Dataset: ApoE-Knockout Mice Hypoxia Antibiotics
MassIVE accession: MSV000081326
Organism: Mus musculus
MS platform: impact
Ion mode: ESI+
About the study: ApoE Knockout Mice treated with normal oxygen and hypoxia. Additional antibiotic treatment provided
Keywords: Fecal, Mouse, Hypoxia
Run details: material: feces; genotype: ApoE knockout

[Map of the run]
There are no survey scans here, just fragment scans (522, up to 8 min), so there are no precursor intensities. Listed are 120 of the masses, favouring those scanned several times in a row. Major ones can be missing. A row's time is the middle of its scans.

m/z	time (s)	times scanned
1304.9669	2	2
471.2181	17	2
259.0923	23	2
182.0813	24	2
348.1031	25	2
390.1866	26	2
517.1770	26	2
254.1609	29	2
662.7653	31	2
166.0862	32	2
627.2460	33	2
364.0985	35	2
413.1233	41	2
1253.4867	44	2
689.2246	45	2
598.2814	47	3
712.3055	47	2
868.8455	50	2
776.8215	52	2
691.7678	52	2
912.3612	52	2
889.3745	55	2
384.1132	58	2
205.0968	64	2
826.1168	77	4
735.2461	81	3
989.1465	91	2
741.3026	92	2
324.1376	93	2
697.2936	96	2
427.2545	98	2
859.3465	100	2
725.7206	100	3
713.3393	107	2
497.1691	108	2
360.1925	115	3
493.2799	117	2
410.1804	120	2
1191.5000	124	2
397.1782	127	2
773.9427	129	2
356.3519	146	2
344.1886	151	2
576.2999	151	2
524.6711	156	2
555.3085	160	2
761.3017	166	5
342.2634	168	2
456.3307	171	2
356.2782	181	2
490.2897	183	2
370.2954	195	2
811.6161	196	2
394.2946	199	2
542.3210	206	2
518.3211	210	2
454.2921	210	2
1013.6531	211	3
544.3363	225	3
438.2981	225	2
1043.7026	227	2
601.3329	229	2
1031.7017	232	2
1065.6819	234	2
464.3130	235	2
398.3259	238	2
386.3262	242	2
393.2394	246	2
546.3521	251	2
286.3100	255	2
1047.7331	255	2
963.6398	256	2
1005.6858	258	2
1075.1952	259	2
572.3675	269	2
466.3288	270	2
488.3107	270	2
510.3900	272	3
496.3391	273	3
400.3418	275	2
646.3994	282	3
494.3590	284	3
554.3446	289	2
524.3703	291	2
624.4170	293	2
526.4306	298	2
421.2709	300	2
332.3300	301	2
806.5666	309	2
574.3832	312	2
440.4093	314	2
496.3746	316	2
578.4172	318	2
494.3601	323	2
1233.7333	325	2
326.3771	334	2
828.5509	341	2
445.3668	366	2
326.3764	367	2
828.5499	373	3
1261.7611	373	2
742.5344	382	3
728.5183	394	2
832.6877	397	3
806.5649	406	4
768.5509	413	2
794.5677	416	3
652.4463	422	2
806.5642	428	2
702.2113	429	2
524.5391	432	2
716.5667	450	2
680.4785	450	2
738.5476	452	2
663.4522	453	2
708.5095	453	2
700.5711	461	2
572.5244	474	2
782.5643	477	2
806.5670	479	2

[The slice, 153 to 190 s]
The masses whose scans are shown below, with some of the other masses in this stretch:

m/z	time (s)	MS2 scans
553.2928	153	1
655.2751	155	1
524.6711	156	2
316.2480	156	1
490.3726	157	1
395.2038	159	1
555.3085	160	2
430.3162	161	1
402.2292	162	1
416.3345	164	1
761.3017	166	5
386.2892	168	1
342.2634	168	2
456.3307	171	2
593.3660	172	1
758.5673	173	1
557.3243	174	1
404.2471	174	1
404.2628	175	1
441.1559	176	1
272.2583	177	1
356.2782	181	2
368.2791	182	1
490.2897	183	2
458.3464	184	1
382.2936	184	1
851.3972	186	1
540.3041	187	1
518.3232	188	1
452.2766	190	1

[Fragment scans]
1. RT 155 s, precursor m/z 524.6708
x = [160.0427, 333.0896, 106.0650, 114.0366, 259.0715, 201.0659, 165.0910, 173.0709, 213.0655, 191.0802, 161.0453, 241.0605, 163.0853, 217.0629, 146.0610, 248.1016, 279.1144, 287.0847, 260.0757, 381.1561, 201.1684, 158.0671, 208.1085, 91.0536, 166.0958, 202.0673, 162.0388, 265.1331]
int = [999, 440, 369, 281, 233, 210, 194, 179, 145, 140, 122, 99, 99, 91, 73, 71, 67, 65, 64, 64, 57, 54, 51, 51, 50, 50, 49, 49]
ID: Small ions: 165.0910 C10H13O2+, 106.0650 C7H8N+, 91.0536 C7H7+.

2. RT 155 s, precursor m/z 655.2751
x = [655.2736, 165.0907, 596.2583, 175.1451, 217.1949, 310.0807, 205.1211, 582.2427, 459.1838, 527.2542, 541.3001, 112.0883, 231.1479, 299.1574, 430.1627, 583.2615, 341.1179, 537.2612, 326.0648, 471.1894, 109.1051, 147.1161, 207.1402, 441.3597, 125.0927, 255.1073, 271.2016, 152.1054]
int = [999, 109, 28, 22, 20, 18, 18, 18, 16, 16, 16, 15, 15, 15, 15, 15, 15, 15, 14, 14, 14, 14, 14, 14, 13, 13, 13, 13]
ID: Best ion formula, uncertain: C36H39N4O8+.
Possible structures for C36H38N4O8 [M+H]+ (probability): COc1ccc(CCNC(=O)c2c3nc4c(C(=O)NCCc5ccc(OC)c(OC)c5)ccc(C)c4oc-3c(C)c(=O)c2N)cc1OC: 15%; CCC(O)(CC)C(=O)CC1Cc2ccc3c(c2)C2(c4ccccc4NC2O3)c2oc(nc2-c2nc(C(=O)OC)co2)C(C(C)C)NC1=O: 12%; COC(=O)c1coc(-c2nc3oc2C24c5ccccc5NC2Oc2ccc(cc24)CC(CC(=O)C(O)C(C)(C)C)C(=O)NC3C(C)C)n1: 4%; CCC(O)(CC)C(=O)CC1Cc2ccc3c(c2)C2(c4ccccc4NC2O3)c2oc(nc2-c2nc(C(=O)O)c(C)o2)C(C(C)C)NC1=O: 4%; not listed: 65%
Assigned peaks: 147.1161 C11H15+; 152.1054 C7H12N4+•; 165.0907 C10H13O2+; 205.1211 C13H17O2+; 217.1949 C16H25+; 231.1479 C14H19N2O+; 271.2016 C14H27N2O3+; 310.0807 C16H12N3O4+; 326.0648 C17H12NO6+; 341.1179 C23H17O3+; 459.1838 C34H23N2+; 471.1894 C28H27N2O5+; 527.2542 C32H35N2O5+; 655.2736 C36H39N4O8+ precursor

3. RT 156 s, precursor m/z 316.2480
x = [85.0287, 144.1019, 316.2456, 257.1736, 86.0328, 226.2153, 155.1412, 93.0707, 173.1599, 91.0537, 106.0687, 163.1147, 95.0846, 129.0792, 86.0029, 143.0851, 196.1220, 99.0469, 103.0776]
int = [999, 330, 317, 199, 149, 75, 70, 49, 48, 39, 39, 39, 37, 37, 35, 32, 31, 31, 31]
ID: Lipid: CAR 10:0 (C17H33NO4, [M+H]+).
Assigned peaks: 85.0287 C4H5O2+; 93.0707 C7H9+; 144.1019 C7H14NO2+; 226.2153 C14H28NO+ (C3H6O3 lost); 257.1736 C14H25O4+ (C3H9N lost); 316.2456 C17H34NO4+ precursor

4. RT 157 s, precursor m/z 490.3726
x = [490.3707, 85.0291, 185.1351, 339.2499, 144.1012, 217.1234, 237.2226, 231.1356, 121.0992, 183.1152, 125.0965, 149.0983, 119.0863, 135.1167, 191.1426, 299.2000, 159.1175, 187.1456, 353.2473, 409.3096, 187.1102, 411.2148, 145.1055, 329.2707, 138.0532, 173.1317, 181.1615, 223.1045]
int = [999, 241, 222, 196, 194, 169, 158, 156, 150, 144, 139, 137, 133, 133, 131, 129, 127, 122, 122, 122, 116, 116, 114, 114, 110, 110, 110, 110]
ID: Best ion formula, uncertain: C26H52NO7+. This scan alone may not settle the call.

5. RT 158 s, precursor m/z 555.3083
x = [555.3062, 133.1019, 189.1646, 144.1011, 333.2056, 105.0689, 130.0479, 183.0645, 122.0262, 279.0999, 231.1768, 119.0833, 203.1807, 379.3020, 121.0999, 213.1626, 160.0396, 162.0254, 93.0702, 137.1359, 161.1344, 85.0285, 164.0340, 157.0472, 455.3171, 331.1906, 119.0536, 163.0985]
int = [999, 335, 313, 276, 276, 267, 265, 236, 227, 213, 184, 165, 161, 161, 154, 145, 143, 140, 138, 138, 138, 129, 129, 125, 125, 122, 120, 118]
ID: Best ion formula, uncertain: C28H47N2O7S+. This scan alone may not settle the call.
Assigned peaks: 85.0285 C4H5O2+; 93.0702 C7H9+; 105.0689 C8H9+; 122.0262 C3H8NO2S+; 133.1019 C10H13+; 144.1011 C7H14NO2+; 160.0396 C9H6NO2+; 163.0985 C10H13NO+•; 164.0340 C8H6NO3+; 183.0645 C9H11O4+; 213.1626 C16H21+; 231.1768 C13H27OS+; 279.0999 C10H19N2O5S+; 331.1906 C20H27O4+; 333.2056 C20H29O4+; 379.3020 C24H43OS+; 455.3171 C26H47O4S+ (C2N2O3 lost); 555.3062 C28H47N2O7S+ precursor

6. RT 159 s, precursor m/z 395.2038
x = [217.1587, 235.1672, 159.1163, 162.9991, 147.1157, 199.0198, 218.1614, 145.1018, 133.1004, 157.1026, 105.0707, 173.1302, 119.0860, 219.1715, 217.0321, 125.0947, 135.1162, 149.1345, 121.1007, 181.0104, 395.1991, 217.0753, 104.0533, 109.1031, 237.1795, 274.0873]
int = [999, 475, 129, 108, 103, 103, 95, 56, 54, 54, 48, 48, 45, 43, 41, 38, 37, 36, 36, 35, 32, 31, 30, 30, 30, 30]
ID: Best ion formula, uncertain: C19H32NaO7+. This scan alone may not settle the call.
Assigned peaks: 119.0860 C9H11+; 133.1004 C10H13+; 145.1018 C11H13+; 147.1157 C11H15+; 159.1163 C12H15+; 162.9991 C6H4NaO4+; 217.0321 C6H10NaO7+; 217.1587 C15H21O+; 219.1715 C13H24NaO+; 235.1672 C13H24NaO2+; 395.1991 C19H32NaO7+ precursor

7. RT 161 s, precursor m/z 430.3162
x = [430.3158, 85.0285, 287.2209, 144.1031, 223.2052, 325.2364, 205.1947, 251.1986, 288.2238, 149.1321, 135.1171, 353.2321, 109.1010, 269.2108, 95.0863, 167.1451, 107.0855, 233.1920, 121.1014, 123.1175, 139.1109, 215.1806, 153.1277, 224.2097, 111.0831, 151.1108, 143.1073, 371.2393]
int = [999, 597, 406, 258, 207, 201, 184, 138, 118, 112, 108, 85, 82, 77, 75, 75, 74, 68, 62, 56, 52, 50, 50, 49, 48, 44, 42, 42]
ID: CAR 16:1;O2, C23H43NO6, [M+H]+; acylcarnitine by its class-specific fragments.
Assigned peaks: 85.0285 C4H5O2+; 95.0863 C7H11+; 107.0855 C8H11+; 109.1010 C8H13+; 121.1014 C9H13+; 123.1175 C9H15+; 135.1171 C10H15+; 139.1109 C9H15O+; 143.1073 C8H15O2+; 149.1321 C11H17+; 151.1108 C10H15O+; 153.1277 C10H17O+; 205.1947 C15H25+; 223.2052 C15H27O+; 269.2108 C16H29O3+; 287.2209 C16H31O4+; 325.2364 C19H33O4+; 353.2321 C20H33O5+; 430.3158 C23H44NO6+ precursor

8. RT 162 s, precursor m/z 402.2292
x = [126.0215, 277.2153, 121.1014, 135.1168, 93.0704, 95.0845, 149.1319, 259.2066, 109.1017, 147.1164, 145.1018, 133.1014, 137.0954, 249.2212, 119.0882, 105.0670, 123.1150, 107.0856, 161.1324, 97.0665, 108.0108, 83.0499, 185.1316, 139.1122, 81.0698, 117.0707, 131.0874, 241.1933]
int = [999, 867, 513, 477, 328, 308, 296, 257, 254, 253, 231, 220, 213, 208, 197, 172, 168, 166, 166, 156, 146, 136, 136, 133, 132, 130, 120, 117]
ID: Tentatively the lipid FA 18:3;O amide of taurine (C20H35NO5S, [M+H]+).
Assigned peaks: 81.0698 C6H9+; 83.0499 C5H7O+; 93.0704 C7H9+; 95.0845 C7H11+; 107.0856 C8H11+; 108.0108 C2H6NO2S+; 109.1017 C8H13+; 119.0882 C6H15S+; 121.1014 C9H13+; 126.0215 C2H8NO3S+; 133.1014 C10H13+; 135.1168 C10H15+; 137.0954 C9H13O+; 139.1122 C9H15O+; 145.1018 C11H13+; 147.1164 C11H15+; 149.1319 C11H17+; 161.1324 C12H17+; 185.1316 C14H17+; 249.2212 C17H29O+; 277.2153 C18H29O2+

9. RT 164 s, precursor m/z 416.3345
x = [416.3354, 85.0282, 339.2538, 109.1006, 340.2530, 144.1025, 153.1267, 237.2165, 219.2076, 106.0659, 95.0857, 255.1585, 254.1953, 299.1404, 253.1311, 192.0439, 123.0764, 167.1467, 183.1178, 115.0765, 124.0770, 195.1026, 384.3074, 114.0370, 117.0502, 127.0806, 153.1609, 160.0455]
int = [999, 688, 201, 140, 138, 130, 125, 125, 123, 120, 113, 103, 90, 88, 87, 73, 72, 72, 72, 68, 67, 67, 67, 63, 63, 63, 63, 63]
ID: acylcarnitine; CAR 16:0;O; C23H45NO5; [M+H]+.
Assigned peaks: 85.0282 C4H5O2+; 95.0857 C7H11+; 106.0659 C7H8N+; 109.1006 C8H13+; 144.1025 C7H14NO2+; 153.1267 C10H17O+; 416.3354 C23H46NO5+ precursor

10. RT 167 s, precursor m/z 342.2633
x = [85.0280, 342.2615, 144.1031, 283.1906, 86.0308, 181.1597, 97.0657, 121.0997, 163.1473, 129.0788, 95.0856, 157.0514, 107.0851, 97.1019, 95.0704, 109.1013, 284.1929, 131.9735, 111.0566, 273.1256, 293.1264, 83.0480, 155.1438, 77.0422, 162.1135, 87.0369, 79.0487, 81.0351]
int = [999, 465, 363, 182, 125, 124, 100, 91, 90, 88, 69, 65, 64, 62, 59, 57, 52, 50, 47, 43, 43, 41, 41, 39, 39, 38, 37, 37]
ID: CAR 12:1, C19H35NO4, [M+H]+; acylcarnitine by its class-specific fragments.
Assigned peaks: 83.0480 C5H7O+; 85.0280 C4H5O2+; 95.0856 C7H11+; 97.1019 C7H13+; 107.0851 C8H11+; 109.1013 C8H13+; 163.1473 C12H19+; 283.1906 C16H27O4+ (C3H9N lost); 342.2615 C19H36NO4+ precursor

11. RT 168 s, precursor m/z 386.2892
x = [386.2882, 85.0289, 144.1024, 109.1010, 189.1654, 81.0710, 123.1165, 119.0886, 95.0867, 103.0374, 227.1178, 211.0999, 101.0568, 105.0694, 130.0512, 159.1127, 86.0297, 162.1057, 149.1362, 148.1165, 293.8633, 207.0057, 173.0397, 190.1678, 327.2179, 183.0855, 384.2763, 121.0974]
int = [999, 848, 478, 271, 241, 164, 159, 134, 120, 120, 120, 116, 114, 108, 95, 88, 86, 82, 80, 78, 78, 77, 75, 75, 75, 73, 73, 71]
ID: CAR 14:1;O, C21H39NO5, [M+H]+; acylcarnitine by its class-specific fragments.
Assigned peaks: 85.0289 C4H5O2+; 105.0694 C8H9+; 109.1010 C8H13+; 123.1165 C9H15+; 144.1024 C7H14NO2+; 386.2882 C21H40NO5+ precursor

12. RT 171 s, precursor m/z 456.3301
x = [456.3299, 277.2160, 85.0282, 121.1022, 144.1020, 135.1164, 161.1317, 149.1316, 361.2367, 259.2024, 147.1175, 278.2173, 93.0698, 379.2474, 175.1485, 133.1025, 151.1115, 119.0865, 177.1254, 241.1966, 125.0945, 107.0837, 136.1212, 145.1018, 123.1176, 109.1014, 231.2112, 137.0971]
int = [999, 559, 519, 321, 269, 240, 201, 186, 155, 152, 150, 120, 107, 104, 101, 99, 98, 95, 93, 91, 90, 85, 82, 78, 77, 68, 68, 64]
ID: acylcarnitine; CAR 18:2;O2; C25H45NO6; [M+H]+.
Assigned peaks: 85.0282 C4H5O2+; 93.0698 C7H9+; 109.1014 C8H13+; 135.1164 C10H15+; 144.1020 C7H14NO2+; 145.1018 C11H13+; 147.1175 C11H15+; 149.1316 C11H17+; 151.1115 C10H15O+; 161.1317 C12H17+; 175.1485 C13H19+; 231.2112 C17H27+; 277.2160 C18H29O2+; 361.2367 C22H33O4+; 379.2474 C22H35O5+; 456.3299 C25H46NO6+ precursor

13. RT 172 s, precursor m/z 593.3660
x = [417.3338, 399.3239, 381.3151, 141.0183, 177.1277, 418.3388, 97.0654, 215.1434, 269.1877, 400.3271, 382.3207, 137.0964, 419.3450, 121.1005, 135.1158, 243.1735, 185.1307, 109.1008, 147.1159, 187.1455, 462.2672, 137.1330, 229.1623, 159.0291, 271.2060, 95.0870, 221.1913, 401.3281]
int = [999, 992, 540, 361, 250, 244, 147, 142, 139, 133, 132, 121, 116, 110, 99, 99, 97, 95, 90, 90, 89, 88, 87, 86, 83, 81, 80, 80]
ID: Likely formula C33H52O9 ([M+H]+, ion C33H53O9+).
Assigned peaks: 97.0654 C6H9O+; 109.1008 C8H13+; 121.1005 C9H13+; 135.1158 C10H15+; 137.0964 C9H13O+; 137.1330 C10H17+; 141.0183 C6H5O4+; 147.1159 C11H15+; 159.0291 C6H7O5+; 177.1277 C12H17O+; 215.1434 C15H19O+; 243.1735 C17H23O+; 271.2060 C19H27O+; 381.3151 C27H41O+; 399.3239 C27H43O2+

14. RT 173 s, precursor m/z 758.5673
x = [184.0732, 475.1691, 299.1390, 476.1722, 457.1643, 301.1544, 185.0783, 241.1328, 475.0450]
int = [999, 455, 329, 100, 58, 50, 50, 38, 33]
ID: Level 3: PC 34:2 | C42H80NO8P | [M+H]+.
Assigned peaks: 184.0732 C5H15NO4P+; 299.1390 C15H24O4P+

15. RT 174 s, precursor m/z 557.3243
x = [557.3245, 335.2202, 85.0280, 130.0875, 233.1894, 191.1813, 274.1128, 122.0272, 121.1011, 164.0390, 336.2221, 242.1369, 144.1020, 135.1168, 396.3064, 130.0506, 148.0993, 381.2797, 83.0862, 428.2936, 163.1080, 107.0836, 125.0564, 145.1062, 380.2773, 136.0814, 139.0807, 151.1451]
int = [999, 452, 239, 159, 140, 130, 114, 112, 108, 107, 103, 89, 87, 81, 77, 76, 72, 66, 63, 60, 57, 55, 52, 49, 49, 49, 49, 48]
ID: Small ions: 163.1080 C6H15N2O3+, 144.1020 C7H14NO2+, 135.1168 C10H15+, 121.1011 C9H13+, 85.0280 C4H5O2+.

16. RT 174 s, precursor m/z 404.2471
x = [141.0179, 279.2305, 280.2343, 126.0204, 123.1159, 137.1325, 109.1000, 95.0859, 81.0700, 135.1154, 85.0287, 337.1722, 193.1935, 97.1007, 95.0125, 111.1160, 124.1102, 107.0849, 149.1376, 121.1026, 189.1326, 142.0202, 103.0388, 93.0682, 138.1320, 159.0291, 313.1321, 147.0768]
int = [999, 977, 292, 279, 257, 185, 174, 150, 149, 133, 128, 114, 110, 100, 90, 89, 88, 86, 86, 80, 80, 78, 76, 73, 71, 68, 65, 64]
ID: Ion formula C20H38NO5S+; adduct and structure open. This scan alone may not settle the call.
Assigned peaks: 81.0700 C6H9+; 85.0287 C4H5O2+; 95.0125 C5H3O2+; 95.0859 C7H11+; 97.1007 C7H13+; 103.0388 C4H7O3+; 107.0849 C8H11+; 109.1000 C8H13+; 111.1160 C8H15+; 123.1159 C9H15+; 137.1325 C10H17+; 141.0179 C6H5O4+; 159.0291 C6H7O5+; 279.2305 C18H31O2+

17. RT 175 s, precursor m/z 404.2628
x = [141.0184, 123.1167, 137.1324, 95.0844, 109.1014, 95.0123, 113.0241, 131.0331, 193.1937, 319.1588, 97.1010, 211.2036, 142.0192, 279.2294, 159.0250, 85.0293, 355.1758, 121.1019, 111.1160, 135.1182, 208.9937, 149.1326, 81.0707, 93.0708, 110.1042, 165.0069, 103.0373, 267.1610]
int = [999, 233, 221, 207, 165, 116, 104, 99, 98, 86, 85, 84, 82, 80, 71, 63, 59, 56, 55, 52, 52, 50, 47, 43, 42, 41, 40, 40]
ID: Likely formula C20H34O7 ([M+NH4]+, ion C20H38NO7+). This scan alone may not settle the call.
Possible structures for C20H34O7 [M+NH4]+ (probability): CCCCCCCCCCCCCC(=O)OCC(O)C1OC(=O)C(O)=C1O: 29%; CCCCCCCCCCCCOC1=C(O)C(C(O)COC(C)=O)OC1=O: 4%; not listed: 67%
Assigned peaks: 81.0707 C6H9+; 95.0123 C5H3O2+; 95.0844 C7H11+; 97.1010 C7H13+; 109.1014 C8H13+; 111.1160 C8H15+; 121.1019 C9H13+; 123.1167 C9H15+; 131.0331 C5H7O4+; 137.1324 C10H17+; 141.0184 C6H5O4+; 149.1326 C11H17+

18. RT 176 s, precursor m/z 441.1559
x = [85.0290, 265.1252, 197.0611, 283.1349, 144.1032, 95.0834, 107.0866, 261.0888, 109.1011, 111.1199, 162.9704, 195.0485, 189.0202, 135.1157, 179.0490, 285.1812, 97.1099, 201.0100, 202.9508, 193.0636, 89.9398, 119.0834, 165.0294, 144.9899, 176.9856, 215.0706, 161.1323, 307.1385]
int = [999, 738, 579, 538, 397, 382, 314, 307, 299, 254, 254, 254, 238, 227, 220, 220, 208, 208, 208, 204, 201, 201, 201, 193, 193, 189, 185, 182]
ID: Small ions: 161.1323 C12H17+, 109.1011 C8H13+.

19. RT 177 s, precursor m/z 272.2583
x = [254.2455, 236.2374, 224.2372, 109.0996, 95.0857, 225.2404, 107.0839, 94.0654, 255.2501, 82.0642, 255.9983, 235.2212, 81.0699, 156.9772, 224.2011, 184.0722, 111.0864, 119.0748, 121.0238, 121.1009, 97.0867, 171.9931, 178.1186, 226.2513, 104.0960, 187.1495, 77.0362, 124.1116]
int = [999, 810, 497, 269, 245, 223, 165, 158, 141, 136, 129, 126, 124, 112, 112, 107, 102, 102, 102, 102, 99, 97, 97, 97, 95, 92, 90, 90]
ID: Likely formula C16H33NO2 ([M+H]+, ion C16H34NO2+).

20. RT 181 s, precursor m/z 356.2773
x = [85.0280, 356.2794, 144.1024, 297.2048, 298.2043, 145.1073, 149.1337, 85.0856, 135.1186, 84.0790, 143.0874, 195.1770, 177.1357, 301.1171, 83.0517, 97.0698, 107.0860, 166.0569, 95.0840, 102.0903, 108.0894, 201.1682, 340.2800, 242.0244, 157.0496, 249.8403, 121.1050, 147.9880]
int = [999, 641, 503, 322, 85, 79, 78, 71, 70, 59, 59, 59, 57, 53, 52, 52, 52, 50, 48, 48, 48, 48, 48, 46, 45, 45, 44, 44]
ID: Neutral losses: C3H9N to 297.2048. Small ions: 85.0280 C4H5O2+.

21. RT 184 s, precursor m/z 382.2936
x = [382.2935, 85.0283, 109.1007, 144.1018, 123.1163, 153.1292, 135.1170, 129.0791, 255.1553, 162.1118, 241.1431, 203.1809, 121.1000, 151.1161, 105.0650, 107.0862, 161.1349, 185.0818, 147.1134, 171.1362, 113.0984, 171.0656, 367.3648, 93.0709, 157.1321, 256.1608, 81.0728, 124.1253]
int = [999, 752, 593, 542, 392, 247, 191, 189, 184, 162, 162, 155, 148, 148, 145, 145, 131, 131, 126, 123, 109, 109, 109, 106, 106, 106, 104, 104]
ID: Best ion formula, uncertain: C22H40NO4+. This scan alone may not settle the call.
Assigned peaks: 85.0283 C4H5O2+; 107.0862 C8H11+; 109.1007 C8H13+; 123.1163 C9H15+; 135.1170 C10H15+; 144.1018 C7H14NO2+; 162.1118 C7H16NO3+; 171.0656 C8H11O4+; 241.1431 C13H21O4+; 382.2935 C22H40NO4+ precursor

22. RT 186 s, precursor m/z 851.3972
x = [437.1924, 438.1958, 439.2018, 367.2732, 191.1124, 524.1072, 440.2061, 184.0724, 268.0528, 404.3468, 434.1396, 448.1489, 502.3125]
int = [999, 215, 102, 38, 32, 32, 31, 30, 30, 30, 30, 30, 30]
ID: Likely formula C24H30O6 ([2M+Na]+, ion C48H60NaO12+). This ion alone may not settle the call.
Assigned peaks: 437.1924 C24H30NaO6+

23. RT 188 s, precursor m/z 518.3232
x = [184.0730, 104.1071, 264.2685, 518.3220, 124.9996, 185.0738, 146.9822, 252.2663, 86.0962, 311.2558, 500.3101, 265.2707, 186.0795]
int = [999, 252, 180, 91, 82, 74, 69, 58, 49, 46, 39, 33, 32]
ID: Tentatively the lipid LPC 18:3 (C26H48NO7P, [M+H]+).
Assigned peaks: 86.0962 C5H12N+; 104.1071 C5H14NO+; 124.9996 C2H6O4P+; 184.0730 C5H15NO4P+; 264.2685 C18H34N+; 518.3220 C26H49NO7P+ precursor

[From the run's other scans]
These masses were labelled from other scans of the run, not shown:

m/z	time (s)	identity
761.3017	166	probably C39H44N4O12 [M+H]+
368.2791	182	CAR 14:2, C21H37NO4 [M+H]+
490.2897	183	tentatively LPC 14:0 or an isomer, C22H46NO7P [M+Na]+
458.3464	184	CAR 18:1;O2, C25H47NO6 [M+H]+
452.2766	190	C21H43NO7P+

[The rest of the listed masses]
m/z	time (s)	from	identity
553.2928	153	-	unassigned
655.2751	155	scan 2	tentatively C36H39N4O8+
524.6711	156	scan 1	unassigned
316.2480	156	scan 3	CAR 10:0, C17H33NO4 [M+H]+
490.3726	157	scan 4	tentatively C26H52NO7+
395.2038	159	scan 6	tentatively C19H32NaO7+
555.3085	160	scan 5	tentatively C28H47N2O7S+
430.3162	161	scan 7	CAR 16:1;O2, C23H43NO6 [M+H]+
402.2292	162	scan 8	tentatively FA 18:3;O amide of taurine, C20H35NO5S [M+H]+
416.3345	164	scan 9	CAR 16:0;O, C23H45NO5 [M+H]+
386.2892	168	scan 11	CAR 14:1;O, C21H39NO5 [M+H]+
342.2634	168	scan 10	CAR 12:1, C19H35NO4 [M+H]+
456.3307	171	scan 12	CAR 18:2;O2, C25H45NO6 [M+H]+
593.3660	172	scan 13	probably C33H52O9 [M+H]+
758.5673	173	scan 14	PC 34:2, C42H80NO8P [M+H]+
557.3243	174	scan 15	unassigned
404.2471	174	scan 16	probably C20H38NO5S+
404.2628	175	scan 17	probably C20H34O7 [M+NH4]+
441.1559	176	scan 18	unassigned
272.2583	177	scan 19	probably C16H33NO2 [M+H]+
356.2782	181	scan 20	unassigned
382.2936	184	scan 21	tentatively C22H40NO4+
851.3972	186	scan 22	probably C24H30O6 [2M+Na]+
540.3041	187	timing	probably [M+Na]+ of the molecule that gives 518.3232 (tentatively LPC 18:3)
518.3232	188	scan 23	tentatively LPC 18:3, C26H48NO7P [M+H]+

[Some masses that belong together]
- At 188 s, 2 masses probably come from one molecule, tentatively LPC 18:3 (C26H48NO7P): 518.3232 [M+H]+ and 540.3041 [M+Na]+.